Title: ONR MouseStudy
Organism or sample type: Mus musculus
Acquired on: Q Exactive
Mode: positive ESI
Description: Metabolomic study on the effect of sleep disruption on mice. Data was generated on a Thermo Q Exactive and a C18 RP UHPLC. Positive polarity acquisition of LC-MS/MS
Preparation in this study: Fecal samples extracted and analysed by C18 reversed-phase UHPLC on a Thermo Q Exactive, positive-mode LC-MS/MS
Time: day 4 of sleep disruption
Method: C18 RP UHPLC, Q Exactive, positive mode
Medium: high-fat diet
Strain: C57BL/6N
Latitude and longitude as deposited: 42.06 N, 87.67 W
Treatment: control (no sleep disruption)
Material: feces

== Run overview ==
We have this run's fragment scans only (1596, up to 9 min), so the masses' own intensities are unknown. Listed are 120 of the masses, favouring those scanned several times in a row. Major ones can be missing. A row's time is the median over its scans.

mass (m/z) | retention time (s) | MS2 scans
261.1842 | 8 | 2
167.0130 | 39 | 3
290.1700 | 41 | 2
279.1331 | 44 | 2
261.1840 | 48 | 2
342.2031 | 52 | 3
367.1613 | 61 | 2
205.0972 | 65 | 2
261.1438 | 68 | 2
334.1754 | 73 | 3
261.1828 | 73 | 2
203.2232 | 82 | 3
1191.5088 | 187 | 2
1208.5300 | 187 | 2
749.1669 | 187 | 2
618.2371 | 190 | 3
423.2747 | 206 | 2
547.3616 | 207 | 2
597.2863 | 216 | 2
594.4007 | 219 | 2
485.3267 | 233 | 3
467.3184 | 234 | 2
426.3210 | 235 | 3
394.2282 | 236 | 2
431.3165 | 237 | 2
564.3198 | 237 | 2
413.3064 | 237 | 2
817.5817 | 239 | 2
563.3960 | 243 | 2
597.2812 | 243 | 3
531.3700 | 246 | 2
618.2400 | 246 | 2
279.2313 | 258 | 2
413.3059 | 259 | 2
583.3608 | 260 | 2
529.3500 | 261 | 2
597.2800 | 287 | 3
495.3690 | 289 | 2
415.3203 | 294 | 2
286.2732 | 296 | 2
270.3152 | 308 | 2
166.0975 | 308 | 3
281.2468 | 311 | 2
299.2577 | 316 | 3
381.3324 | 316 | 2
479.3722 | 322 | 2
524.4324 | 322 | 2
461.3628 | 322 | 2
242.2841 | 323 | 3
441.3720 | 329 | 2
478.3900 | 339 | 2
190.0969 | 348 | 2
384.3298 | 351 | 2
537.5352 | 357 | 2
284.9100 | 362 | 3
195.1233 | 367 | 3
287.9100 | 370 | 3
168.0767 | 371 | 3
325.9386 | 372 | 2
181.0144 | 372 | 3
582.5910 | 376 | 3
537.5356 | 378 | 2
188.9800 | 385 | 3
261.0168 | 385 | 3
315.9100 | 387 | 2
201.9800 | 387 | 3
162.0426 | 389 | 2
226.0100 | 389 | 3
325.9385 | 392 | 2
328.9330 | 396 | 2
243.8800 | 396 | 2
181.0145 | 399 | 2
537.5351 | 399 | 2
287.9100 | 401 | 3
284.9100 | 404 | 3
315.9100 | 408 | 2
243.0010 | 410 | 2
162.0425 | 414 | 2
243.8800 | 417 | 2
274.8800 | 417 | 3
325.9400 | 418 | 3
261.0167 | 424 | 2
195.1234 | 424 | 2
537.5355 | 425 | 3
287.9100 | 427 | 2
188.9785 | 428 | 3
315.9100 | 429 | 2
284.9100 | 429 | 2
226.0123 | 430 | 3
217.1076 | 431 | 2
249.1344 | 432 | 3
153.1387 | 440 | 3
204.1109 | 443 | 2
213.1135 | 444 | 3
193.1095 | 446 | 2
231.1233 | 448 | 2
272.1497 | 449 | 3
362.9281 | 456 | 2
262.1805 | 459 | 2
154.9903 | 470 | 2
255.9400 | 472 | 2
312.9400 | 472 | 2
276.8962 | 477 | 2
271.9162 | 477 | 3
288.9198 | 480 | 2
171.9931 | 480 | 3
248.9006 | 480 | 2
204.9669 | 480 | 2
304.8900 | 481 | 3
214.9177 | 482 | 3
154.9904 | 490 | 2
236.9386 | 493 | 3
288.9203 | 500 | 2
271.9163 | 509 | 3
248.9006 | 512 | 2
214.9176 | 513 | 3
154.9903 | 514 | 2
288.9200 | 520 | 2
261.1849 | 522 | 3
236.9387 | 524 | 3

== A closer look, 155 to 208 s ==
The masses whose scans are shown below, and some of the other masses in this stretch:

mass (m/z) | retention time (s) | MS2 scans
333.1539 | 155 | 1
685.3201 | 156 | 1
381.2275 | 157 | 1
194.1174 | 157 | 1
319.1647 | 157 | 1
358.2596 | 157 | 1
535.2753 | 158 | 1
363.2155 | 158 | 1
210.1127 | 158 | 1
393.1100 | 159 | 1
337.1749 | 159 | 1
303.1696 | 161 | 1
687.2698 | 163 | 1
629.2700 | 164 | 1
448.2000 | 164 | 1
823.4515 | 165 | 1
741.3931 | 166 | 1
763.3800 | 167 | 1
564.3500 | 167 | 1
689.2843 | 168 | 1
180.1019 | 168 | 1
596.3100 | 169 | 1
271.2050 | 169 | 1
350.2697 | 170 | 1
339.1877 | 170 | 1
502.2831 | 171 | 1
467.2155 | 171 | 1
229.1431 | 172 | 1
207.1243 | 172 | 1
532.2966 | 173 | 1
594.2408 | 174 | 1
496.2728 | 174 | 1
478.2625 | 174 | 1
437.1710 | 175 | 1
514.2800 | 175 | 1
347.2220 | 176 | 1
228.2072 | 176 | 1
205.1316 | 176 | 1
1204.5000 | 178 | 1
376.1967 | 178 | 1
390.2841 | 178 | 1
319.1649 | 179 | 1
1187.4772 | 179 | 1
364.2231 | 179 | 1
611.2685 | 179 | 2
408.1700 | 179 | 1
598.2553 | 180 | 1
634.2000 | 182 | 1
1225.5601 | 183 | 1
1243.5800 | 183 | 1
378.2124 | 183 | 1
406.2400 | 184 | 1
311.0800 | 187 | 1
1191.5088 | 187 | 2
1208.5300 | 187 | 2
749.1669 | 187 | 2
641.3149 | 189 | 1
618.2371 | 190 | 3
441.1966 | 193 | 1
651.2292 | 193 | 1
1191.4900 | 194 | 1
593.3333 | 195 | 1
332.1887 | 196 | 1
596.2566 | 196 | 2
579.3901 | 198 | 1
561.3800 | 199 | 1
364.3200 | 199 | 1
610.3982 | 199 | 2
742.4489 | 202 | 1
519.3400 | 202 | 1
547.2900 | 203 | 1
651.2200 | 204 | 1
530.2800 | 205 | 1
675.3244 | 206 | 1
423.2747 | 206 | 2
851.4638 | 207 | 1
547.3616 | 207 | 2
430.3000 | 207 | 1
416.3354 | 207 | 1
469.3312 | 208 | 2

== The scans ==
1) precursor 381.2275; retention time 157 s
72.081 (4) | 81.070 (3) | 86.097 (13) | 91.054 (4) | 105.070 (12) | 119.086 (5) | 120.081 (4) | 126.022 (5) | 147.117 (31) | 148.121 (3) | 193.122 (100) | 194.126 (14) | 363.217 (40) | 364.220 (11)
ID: Neutral losses: H2O to 363.217. Low-mass fragments fit 147.117 C11H15+, 119.086 C9H11+, 105.070 C8H9+, 86.097 C5H12N+. Candidate ion formulas, none certain: C22H29N4O2+, score 0.49. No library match.

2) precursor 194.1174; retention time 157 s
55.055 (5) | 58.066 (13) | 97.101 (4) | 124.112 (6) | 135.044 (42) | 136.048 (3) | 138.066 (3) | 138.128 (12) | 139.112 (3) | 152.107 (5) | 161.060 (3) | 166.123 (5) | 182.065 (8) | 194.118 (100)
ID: C11H16NO2+; most likely C11H15NO2 as [M+H]+. No structure assigned. Confidence 0.82.
Fragment ions:
  194.118: C11H16NO2+ (precursor)
  166.123: C10H16NO+ (CO lost)
  152.107: C9H14NO+ (C2H2O lost)
  139.112: C9H15O+ (C2HNO lost)
  138.128: C9H16N+ (C2O2 lost)
  135.044: C8H7O2+ (C3H9N lost)
  124.112: C8H14N+ (C3H2O2 lost)
  97.101: C7H13+ (C4H3NO2 lost)
  58.066: C3H8N+
  55.055: C4H7+

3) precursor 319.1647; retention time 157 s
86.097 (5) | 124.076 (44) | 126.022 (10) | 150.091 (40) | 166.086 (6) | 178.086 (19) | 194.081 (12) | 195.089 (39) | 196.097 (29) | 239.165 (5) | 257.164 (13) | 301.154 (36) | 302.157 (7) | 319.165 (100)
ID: The ion is C17H23N2O4+. Confidence 0.98.
Fragment ions:
  319.165: C17H23N2O4+ (precursor)
  301.154: C17H21N2O3+ (H2O lost)
  257.164: C16H21N2O+ (CH2O3 lost)
  196.097: C10H14NO3+
  195.089: C10H13NO3+•
  194.081: C10H12NO3+
  178.086: C10H12NO2+
  166.086: C9H12NO2+
  150.091: C9H12NO+
  124.076: C7H10NO+
  86.097: C5H12N+

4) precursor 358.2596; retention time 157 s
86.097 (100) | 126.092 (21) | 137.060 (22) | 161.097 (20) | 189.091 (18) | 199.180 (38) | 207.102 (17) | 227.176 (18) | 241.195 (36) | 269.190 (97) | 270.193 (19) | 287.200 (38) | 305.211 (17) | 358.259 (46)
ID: Low-mass fragments fit 86.097 C5H12N+. Possible markers: 86.097 (leucine or isoleucine immonium). Candidate ion formulas, none certain: C19H36NO5+, score 0.25. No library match.

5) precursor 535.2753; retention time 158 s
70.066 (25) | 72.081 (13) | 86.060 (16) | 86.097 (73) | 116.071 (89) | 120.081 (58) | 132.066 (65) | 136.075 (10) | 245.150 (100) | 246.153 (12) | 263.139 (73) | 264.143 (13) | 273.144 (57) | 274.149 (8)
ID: The ion is C26H39N4O8+. Confidence 0.94.
Fragment ions:
  273.144: C12H21N2O5+
  263.139: C14H19N2O3+
  245.150: C11H21N2O4+
  136.075: C8H10NO+
  132.066: C5H10NO3+
  120.081: C8H10N+
  116.071: C5H10NO2+
  86.097: C5H12N+
  86.060: C4H8NO+
  72.081: C4H10N+
  70.066: C4H8N+

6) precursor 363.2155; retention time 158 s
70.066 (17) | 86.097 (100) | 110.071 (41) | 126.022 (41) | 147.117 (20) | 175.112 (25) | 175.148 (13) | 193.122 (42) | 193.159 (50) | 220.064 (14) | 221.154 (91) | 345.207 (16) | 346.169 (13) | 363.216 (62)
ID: Neutral losses: H2O to 345.207. Low-mass fragments fit 147.117 C11H15+, 86.097 C5H12N+, 70.066 C4H8N+. Possible markers: 86.097 (leucine or isoleucine immonium), 70.066 (proline immonium). Formula: undetermined. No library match.

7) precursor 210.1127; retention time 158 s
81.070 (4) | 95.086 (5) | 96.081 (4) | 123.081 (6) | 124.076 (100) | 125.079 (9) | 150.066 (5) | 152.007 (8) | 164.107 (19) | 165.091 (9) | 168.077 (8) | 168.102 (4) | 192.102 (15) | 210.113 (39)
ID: The ion is C11H16NO3+. Confidence 1.00.
Fragment ions:
  210.113: C11H16NO3+ (precursor)
  192.102: C11H14NO2+ (H2O lost)
  168.102: C9H14NO2+ (C2H2O lost)
  165.091: C10H13O2+ (CH3NO lost)
  164.107: C10H14NO+ (CH2O2 lost)
  124.076: C7H10NO+ (C4H6O2 lost)
  123.081: C8H11O+ (C3H5NO2 lost)
  95.086: C7H11+

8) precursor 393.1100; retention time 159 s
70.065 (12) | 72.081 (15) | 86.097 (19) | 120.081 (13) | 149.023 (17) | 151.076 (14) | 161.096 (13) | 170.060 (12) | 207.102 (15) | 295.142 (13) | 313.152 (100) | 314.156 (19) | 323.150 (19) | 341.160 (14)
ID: Neutral losses: SO3 to 313.152. Low-mass fragments fit 120.081 C8H10N+, 86.097 C5H12N+, 72.081 C4H10N+, 70.065 C4H8N+. Possible markers: 86.097 (leucine or isoleucine immonium). Formula: undetermined. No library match.

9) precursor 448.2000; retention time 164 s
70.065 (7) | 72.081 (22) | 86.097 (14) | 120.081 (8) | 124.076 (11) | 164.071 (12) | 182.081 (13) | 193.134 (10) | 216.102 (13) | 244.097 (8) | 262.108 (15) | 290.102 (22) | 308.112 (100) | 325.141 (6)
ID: Low-mass fragments fit 120.081 C8H10N+, 86.097 C5H12N+, 72.081 C4H10N+, 70.065 C4H8N+. Formula: undetermined. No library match.

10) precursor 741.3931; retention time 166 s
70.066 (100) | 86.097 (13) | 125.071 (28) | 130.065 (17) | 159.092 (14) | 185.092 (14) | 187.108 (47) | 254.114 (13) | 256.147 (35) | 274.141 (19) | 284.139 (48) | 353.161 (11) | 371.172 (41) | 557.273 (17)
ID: C36H53N8O9+; most likely C36H52N8O9 as [M+H]+. No structure assigned. Confidence 0.98. Likely class: Polypeptides.
Fragment ions:
  284.139: C16H18N3O2+
  256.147: C17H20O2+•
  187.108: C8H15N2O3+
  185.092: C8H13N2O3+
  159.092: C10H11N2+
  130.065: C9H8N+
  125.071: C6H9N2O+
  86.097: C5H12N+
  70.066: C4H8N+

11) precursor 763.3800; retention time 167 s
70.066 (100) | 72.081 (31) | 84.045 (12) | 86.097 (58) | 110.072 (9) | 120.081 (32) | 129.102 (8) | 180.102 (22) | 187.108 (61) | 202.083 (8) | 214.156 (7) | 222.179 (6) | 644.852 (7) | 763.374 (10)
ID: Appears at about the same time as scan 10, and the two masses fit one molecule, C36H52N8O9, as [M+H]+ there and [M+Na]+ here. That would make the ion C36H52N8NaO9+.
Fragment ions:
  763.374: C36H52N8NaO9+ (precursor)
  187.108: C8H15N2O3+
  180.102: C10H14NO2+
  129.102: C6H13N2O+
  120.081: C8H10N+
  110.072: C5H8N3+
  86.097: C5H12N+
  84.045: C4H6NO+
  72.081: C4H10N+
  70.066: C4H8N+

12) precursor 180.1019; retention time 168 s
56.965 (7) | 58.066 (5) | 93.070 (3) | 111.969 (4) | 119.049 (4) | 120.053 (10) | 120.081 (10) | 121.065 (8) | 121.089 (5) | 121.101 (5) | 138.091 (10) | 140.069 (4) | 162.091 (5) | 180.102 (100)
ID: C10H14NO2+; most likely C10H13NO2 as [M+H]+. No structure assigned. Confidence 0.86.
Fragment ions:
  180.102: C10H14NO2+ (precursor)
  162.091: C10H12NO+ (H2O lost)
  138.091: C8H12NO+ (C2H2O lost)
  121.101: C9H13+ (CHNO2 lost)
  121.089: C8H11N+•
  121.065: C8H9O+ (C2H5NO lost)
  120.081: C8H10N+ (C2H4O2 lost)
  119.049: C8H7O+ (C2H7NO lost)
  93.070: C7H9+ (C3H5NO2 lost)
  58.066: C3H8N+

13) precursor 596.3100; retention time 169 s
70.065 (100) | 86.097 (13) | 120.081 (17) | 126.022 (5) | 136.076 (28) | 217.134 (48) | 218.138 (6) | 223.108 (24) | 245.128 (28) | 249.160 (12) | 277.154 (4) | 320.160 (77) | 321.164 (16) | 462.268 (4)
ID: C31H42N5O7+; most likely C31H41N5O7 as [M+H]+. No structure assigned. Confidence 0.93.
Candidates for C31H41N5O7 [M+H]+, with the chance of each:
  CCC(C)C(NC(=O)C(N)Cc1ccc(O)cc1)C(=O)N1CCCC1C(=O)NC(Cc1ccccc1)C(=O)NCC(=O)O (in silico), p=16%
  CC(C)CC(NC(=O)C(N)Cc1ccc(O)cc1)C(=O)N1CCCC1C(=O)NC(Cc1ccccc1)C(=O)NCC(=O)O (in silico), p=3%
  not listed, p=81%
Fragment ions:
  462.268: C30H32N5+
  320.160: C16H22N3O4+
  249.160: C14H21N2O2+
  245.128: C14H17N2O2+
  223.108: C11H15N2O3+
  217.134: C13H17N2O+
  136.076: C8H10NO+
  120.081: C8H10N+
  86.097: C5H12N+
  70.065: C4H8N+

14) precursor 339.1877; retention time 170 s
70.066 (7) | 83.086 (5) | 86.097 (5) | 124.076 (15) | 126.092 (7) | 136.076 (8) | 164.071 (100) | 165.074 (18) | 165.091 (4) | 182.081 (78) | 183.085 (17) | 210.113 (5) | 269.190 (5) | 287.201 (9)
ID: Low-mass fragments fit 86.097 C5H12N+, 70.066 C4H8N+. Candidate ion formulas, none certain: C12H27N4O7+, score 0.09. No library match.

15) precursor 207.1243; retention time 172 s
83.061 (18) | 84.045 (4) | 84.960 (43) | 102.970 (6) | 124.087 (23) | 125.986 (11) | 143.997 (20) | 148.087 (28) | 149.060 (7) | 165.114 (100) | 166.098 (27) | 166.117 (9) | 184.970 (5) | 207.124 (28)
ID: The ion is C10H15N4O+. Confidence 0.96.
Fragment ions:
  207.124: C10H15N4O+ (precursor)
  166.098: C8H12N3O+ (C2H3N lost)
  165.114: C8H13N4+ (C2H2O lost)
  148.087: C8H10N3+ (C2H5NO lost)
  124.087: C6H10N3+ (C4H5NO lost)
  84.045: C4H6NO+
  83.061: C4H7N2+

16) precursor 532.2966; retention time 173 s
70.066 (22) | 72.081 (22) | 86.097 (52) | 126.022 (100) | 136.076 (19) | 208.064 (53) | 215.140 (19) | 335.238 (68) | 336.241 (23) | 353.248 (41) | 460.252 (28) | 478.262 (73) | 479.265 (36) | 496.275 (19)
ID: C26H46NO8S+; most likely C26H45NO8S as [M+H]+. No structure assigned. Confidence 0.93.
Candidates for C26H45NO8S [M+H]+, with the chance of each:
  CC(CCC(=O)NCCS(=O)(=O)O)C1CCC2(O)C3C(O)CC4CC(O)CC(O)C4(C)C3CCC12C, p=4%
  CC(CCC(=O)NCCS(=O)(=O)O)C1CCC2C3C(O)C(O)C4CC(O)CCC4(C)C3CC(O)C12C (in silico), p=3%
  CC(CCC(=O)NCCS(=O)(=O)O)C1C(O)CC2C3C(O)C(O)C4CC(O)CCC4(C)C3CCC21C (in silico), p=3%
  not listed, p=90%
Fragment ions:
  496.275: C26H42NO6S+ (2 H2O lost)
  478.262: C26H40NO5S+ (3 H2O lost)
  460.252: C26H38NO4S+
  353.248: C24H33O2+
  335.238: C24H31O+
  208.064: C7H14NO4S+
  136.076: C8H10NO+
  126.022: C2H8NO3S+
  86.097: C5H12N+
  72.081: C4H10N+
  70.066: C4H8N+

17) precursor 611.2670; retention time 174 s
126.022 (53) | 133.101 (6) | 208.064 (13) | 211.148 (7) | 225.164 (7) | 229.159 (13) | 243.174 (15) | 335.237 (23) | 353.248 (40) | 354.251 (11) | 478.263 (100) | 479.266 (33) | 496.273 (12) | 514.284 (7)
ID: C26H47N2O10S2+; most likely C26H43NO10S2 as [M+NH4]+. No structure assigned. Confidence 0.96.
Candidates for C26H43NO10S2 [M+NH4]+, with the chance of each:
  Taurocholenate sulfate, CC(C=CC(=O)NCCS(=O)(=O)O)C1CCC2C3C(O)CC4CC(OS(=O)(=O)O)CCC4(C)C3CC(O)C12C, p=10%
  CC(CCC(=O)NCCS(=O)(=O)O)C1CCC2C3C(OS(=O)(=O)O)CC4CC(=O)CCC4(C)C3CC(O)C12C (in silico), p=7%
  CC(CCC(=O)NCCS(=O)(=O)O)C1CCC2C3C(O)CC4CC(=O)CCC4(C)C3CC(OS(=O)(=O)O)C12C (in silico), p=4%
  not listed, p=79%
Fragment ions:
  514.284: C26H44NO7S+ (H3NO3S lost)
  496.273: C23H46NO6S2+
  243.174: C17H23O+
  229.159: C16H21O+
  225.164: C17H21+
  211.148: C16H19+
  208.064: C7H14NO4S+
  133.101: C10H13+
  126.022: C2H8NO3S+

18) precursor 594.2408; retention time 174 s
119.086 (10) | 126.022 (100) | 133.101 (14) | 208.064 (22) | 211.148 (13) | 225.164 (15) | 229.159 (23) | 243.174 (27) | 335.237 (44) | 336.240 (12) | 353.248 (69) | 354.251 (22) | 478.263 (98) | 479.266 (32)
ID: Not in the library, but it fragments like a known compound (CC(CCC(=O)NCCS(=O)(=O)O)C1CCC2C3CCC4CC(OS(=O)(=O)O)CCC4(C)C3CC(O)C12C) offset by +13.9793 = +O -H2. (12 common, 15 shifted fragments) Ion C26H44NO10S2+, neutral C26H43NO10S2. Treat the relationship as a lead only.
Fragment ions:
  353.248: C24H33O2+
  335.237: C24H31O+
  243.174: C17H23O+
  229.159: C16H21O+
  225.164: C17H21+
  211.148: C16H19+
  208.064: C7H14NO4S+
  133.101: C10H13+
  126.022: C2H8NO3S+

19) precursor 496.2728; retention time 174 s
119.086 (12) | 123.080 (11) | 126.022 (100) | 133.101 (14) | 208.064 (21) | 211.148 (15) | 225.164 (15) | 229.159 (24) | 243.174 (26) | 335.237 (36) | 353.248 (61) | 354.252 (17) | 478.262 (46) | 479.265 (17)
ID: Appears at about the same time as scan 16, and together they fit one molecule, C26H45NO8S, as [M+H]+ there and [M+H-2H2O]+ here. That would make the ion C26H42NO6S+.
Fragment ions:
  478.262: C26H40NO5S+ (H2O lost)
  353.248: C24H33O2+
  335.237: C24H31O+
  243.174: C17H23O+
  229.159: C16H21O+
  225.164: C17H21+
  211.148: C16H19+
  208.064: C7H14NO4S+
  133.101: C10H13+
  126.022: C2H8NO3S+
  123.080: C8H11O+
  119.086: C9H11+

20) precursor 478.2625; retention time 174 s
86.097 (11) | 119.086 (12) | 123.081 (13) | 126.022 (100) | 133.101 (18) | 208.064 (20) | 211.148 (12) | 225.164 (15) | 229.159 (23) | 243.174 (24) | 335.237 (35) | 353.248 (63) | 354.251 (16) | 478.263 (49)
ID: The ion is C26H40NO5S+. May be an in-source fragment. Confidence 0.99.
Fragment ions:
  478.263: C26H40NO5S+ (precursor)
  353.248: C24H33O2+
  335.237: C24H31O+
  243.174: C17H23O+
  229.159: C16H21O+
  225.164: C17H21+
  211.148: C16H19+
  208.064: C7H14NO4S+
  133.101: C10H13+
  126.022: C2H8NO3S+
  123.081: C8H11O+
  119.086: C9H11+
  86.097: C5H12N+

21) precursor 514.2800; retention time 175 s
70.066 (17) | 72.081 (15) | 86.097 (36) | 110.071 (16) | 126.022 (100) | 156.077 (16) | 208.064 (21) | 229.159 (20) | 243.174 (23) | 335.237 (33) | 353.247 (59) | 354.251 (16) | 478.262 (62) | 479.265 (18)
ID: Likely CC(CCC(=O)NCCS(=O)(=O)O)C1CCC2C3C(O)CC4CC(=O)CCC4(C)C3CC(O)C12C or a close isomer (C26H43NO7S, [M+H]+). Confidence 0.71.
Fragment ions:
  478.262: C26H40NO5S+ (2 H2O lost)
  353.247: C24H33O2+
  335.237: C24H31O+
  243.174: C17H23O+
  229.159: C16H21O+
  208.064: C7H14NO4S+
  126.022: C2H8NO3S+
  86.097: C5H12N+
  72.081: C4H10N+
  70.066: C4H8N+

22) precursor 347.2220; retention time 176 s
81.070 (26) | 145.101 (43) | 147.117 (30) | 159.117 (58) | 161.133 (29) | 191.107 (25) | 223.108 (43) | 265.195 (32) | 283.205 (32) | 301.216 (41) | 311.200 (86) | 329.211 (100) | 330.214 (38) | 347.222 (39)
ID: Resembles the [M+H]+ spectrum of Digitoxigenin (CC12CCC(O)CC1CCC1C2CCC2(C)C(C3=CC(=O)OC3)CCC12O, m/z 375.2530); the precursor differs by -C2H4. 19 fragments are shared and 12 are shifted. Likely C21H30O4, observed as [M+H]+. The scaffold is a hypothesis.
Fragment ions:
  347.222: C21H31O4+ (precursor)
  329.211: C21H29O3+ (H2O lost)
  311.200: C21H27O2+ (2 H2O lost)
  265.195: C20H25+
  161.133: C12H17+
  159.117: C12H15+
  147.117: C11H15+
  145.101: C11H13+
  81.070: C6H9+

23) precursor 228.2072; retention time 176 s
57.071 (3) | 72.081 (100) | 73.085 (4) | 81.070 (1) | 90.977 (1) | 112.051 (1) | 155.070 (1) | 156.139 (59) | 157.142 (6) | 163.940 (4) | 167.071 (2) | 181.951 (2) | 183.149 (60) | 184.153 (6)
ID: The ion is C12H26N3O+. Confidence 0.92.
Fragment ions:
  183.149: C10H19N2O+ (C2H7N lost)
  156.139: C9H18NO+ (C3H8N2 lost)
  72.081: C4H10N+

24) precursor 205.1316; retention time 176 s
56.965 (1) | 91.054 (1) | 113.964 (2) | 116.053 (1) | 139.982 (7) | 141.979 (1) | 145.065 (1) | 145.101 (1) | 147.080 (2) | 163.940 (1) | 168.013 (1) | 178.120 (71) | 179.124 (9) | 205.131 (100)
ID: The ion is C10H18N2NaO+. Confidence 0.94.
Fragment ions:
  205.131: C10H18N2NaO+ (precursor)
  178.120: C9H17NNaO+ (HCN lost)

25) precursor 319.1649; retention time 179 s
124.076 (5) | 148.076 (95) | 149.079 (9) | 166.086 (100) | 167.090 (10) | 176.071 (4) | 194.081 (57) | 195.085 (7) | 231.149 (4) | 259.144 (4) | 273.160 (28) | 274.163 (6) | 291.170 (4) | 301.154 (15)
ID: The ion is C17H23N2O4+. Confidence 1.00.
Fragment ions:
  301.154: C17H21N2O3+ (H2O lost)
  273.160: C16H21N2O2+ (CH2O2 lost)
  231.149: C14H19N2O+ (C3H4O3 lost)
  194.081: C10H12NO3+
  176.071: C10H10NO2+
  166.086: C9H12NO2+
  148.076: C9H10NO+
  124.076: C7H10NO+

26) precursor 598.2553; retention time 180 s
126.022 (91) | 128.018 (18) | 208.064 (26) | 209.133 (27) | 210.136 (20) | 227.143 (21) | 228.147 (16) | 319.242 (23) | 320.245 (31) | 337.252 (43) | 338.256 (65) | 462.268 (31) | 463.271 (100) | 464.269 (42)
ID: Formula: undetermined. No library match.

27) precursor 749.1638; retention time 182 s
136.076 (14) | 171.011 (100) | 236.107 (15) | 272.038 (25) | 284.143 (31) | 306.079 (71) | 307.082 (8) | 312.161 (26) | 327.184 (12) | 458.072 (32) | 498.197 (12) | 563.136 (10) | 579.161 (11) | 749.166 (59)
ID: Level 2: Acid Blue 9 | C37H36N2O9S3 | [M+H]+ | CCN(Cc1cccc(S(=O)(=O)[O-])c1)c1ccc(C(=C2C=CC(=[N+](CC)Cc3cccc(S(=O)(=O)O)c3)C=C2)c2ccccc2S(=O)(=O)O)cc1 A positional isomer or stereoisomer could give the same spectrum.
Fragment ions:
  749.166: C37H37N2O9S3+ (precursor)
  498.197: C27H32NO6S+
  306.079: C15H16NO4S+
  284.143: C21H18N+
  272.038: C14H10NO3S+
  236.107: C16H14NO+
  171.011: C7H7O3S+
  136.076: C8H10NO+

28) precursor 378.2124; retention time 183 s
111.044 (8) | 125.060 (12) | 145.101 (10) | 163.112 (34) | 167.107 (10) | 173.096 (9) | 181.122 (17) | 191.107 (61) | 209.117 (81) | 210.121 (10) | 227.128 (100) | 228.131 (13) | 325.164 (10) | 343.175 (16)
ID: C17H32NO8+; most likely C17H28O8 as [M+NH4]+. No structure assigned. Confidence 0.97.
Fragment ions:
  343.175: C17H27O7+ (H2O + NH3 lost)
  325.164: C17H25O6+ (2 H2O + NH3 lost)
  227.128: C12H19O4+
  191.107: C12H15O2+
  181.122: C11H17O2+
  173.096: C12H13O+
  167.107: C10H15O2+
  163.112: C11H15O+
  145.101: C11H13+
  125.060: C7H9O2+
  111.044: C6H7O2+

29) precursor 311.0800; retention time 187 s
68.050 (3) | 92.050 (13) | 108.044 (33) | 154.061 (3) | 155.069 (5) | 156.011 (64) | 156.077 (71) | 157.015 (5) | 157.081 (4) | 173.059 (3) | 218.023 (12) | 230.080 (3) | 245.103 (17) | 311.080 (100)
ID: C12H14N4O4S, seen as [M+H]+. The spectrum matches Sulfadimethoxine, COc1cc(NS(=O)(=O)c2ccc(N)cc2)nc(OC)n1 (MSI level 2). Ambiguous: Sulfadoxine (COc1ncnc(NS(=O)(=O)c2ccc(N)cc2)c1OC) fits too.
Fragment ions:
  311.080: C12H15N4O4S+ (precursor)
  245.103: C12H13N4O2+ (H2O2S lost)
  218.023: C6H8N3O4S+ (C6H7N lost)
  156.077: C6H10N3O2+
  156.011: C6H6NO2S+
  154.061: C6H8N3O2+
  108.044: C6H6NO+
  92.050: C6H6N+

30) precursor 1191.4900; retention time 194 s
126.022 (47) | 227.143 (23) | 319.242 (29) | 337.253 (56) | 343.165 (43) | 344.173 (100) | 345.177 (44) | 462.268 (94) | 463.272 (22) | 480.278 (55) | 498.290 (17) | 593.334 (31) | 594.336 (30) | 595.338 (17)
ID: Formula: undetermined. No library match.

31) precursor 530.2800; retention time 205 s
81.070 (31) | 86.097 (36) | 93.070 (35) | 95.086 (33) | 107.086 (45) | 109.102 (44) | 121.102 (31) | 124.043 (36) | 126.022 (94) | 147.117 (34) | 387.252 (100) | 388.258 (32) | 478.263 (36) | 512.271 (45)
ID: Tentative composition C26H44NO8S+. Confidence 0.88.
Fragment ions:
  512.271: C26H42NO7S+ (H2O lost)
  387.252: C24H35O4+
  147.117: C11H15+
  126.022: C2H8NO3S+
  124.043: C3H10NO2S+
  121.102: C9H13+
  109.102: C8H13+
  107.086: C8H11+
  95.086: C7H11+
  93.070: C7H9+
  86.097: C5H12N+
  81.070: C6H9+

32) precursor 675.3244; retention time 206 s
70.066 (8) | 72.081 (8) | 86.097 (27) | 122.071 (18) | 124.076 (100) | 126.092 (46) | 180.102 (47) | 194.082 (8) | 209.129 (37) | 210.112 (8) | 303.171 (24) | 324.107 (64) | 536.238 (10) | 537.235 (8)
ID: Low-mass fragments fit 86.097 C5H12N+, 72.081 C4H10N+, 70.066 C4H8N+. Possible markers: 86.097 (leucine or isoleucine immonium). Formula: undetermined. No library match.

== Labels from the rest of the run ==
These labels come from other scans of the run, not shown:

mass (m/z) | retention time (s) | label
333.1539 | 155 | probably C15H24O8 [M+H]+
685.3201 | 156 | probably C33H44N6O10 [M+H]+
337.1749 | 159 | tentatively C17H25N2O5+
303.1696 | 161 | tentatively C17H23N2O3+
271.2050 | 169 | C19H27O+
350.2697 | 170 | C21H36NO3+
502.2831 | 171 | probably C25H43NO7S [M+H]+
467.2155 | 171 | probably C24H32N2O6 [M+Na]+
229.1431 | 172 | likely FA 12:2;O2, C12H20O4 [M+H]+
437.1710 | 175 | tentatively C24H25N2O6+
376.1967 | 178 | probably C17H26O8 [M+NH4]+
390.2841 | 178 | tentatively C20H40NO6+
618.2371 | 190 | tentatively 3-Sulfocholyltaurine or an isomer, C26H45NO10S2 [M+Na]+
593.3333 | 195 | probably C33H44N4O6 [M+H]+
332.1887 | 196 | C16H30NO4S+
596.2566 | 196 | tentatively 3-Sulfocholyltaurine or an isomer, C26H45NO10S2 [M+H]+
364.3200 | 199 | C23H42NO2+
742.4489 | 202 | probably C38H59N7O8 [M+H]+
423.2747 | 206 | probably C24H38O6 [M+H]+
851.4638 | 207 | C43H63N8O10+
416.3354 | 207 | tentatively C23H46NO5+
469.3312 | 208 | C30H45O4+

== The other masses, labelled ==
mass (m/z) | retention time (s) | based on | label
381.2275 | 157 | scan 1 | unassigned
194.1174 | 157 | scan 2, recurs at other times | probably C11H15NO2 [M+H]+ (perhaps background, or a peak's tail)
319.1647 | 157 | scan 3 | C17H23N2O4+
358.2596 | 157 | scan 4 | unassigned
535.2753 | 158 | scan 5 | C26H39N4O8+
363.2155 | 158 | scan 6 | unassigned
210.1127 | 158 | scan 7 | C11H16NO3+
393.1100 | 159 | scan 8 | unassigned
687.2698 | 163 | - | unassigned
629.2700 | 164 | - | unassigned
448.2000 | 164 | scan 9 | unassigned
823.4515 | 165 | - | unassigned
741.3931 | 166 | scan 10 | probably C36H52N8O9 [M+H]+
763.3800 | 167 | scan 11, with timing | probably [M+Na]+ of the molecule that gives 741.3931 (C36H52N8O9)
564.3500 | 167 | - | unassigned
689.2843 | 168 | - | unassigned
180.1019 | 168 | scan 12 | probably C10H13NO2 [M+H]+
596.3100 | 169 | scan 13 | probably C31H41N5O7 [M+H]+
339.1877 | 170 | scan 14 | unassigned
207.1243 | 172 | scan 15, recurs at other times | C10H15N4O+ (perhaps background, or a peak's tail)
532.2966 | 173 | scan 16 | probably C26H45NO8S [M+H]+
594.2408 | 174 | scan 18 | C26H44NO10S2+
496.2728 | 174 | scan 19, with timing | probably [M+H-H2O]+ of the molecule that gives 514.2800 (C26H43NO7S)
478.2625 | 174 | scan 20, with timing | probably [M+H-2H2O]+ of the molecule that gives 514.2800 (C26H43NO7S)
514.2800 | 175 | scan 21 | likely CC(CCC(=O)NCCS(=O)(=O)O)C1CCC2C3C(O)CC4CC(=O)CCC4(C)C3CC(O)C12C or an isomer, C26H43NO7S [M+H]+
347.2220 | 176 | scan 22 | probably C21H30O4 [M+H]+
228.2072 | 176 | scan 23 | C12H26N3O+
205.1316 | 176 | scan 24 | C10H18N2NaO+
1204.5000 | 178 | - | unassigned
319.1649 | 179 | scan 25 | C17H23N2O4+
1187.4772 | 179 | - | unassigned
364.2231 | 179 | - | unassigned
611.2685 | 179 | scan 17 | probably C26H43NO10S2 [M+NH4]+
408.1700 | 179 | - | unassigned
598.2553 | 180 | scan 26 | unassigned
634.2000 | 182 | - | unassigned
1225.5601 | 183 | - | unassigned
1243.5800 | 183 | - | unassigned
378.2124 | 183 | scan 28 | probably C17H28O8 [M+NH4]+
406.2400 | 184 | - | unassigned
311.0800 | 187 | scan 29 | putatively Sulfadimethoxine or an isomer, C12H14N4O4S [M+H]+, often an added standard
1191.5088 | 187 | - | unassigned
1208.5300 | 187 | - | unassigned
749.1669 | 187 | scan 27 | putatively Acid Blue 9, C37H36N2O9S3 [M+H]+, usually a lab contaminant
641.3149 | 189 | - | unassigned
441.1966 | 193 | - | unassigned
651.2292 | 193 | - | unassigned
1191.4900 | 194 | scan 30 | unassigned
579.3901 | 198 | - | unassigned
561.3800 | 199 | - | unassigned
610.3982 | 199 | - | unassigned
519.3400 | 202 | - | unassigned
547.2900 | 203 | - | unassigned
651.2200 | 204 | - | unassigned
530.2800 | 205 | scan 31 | tentatively C26H44NO8S+
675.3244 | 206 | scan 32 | unassigned
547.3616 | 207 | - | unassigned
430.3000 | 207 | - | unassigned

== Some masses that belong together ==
- At 166 s, 2 masses probably come from one molecule, C36H52N8O9: 741.3931 [M+H]+ and 763.3800 [M+Na]+.
- At 175 s, 3 masses probably come from one molecule, likely CC(CCC(=O)NCCS(=O)(=O)O)C1CCC2C3C(O)CC4CC(=O)CCC4(C)C3CC(O)C12C or an isomer (C26H43NO7S): 514.2800 [M+H]+, 496.2728 [M+H-H2O]+ and 478.2625 [M+H-2H2O]+.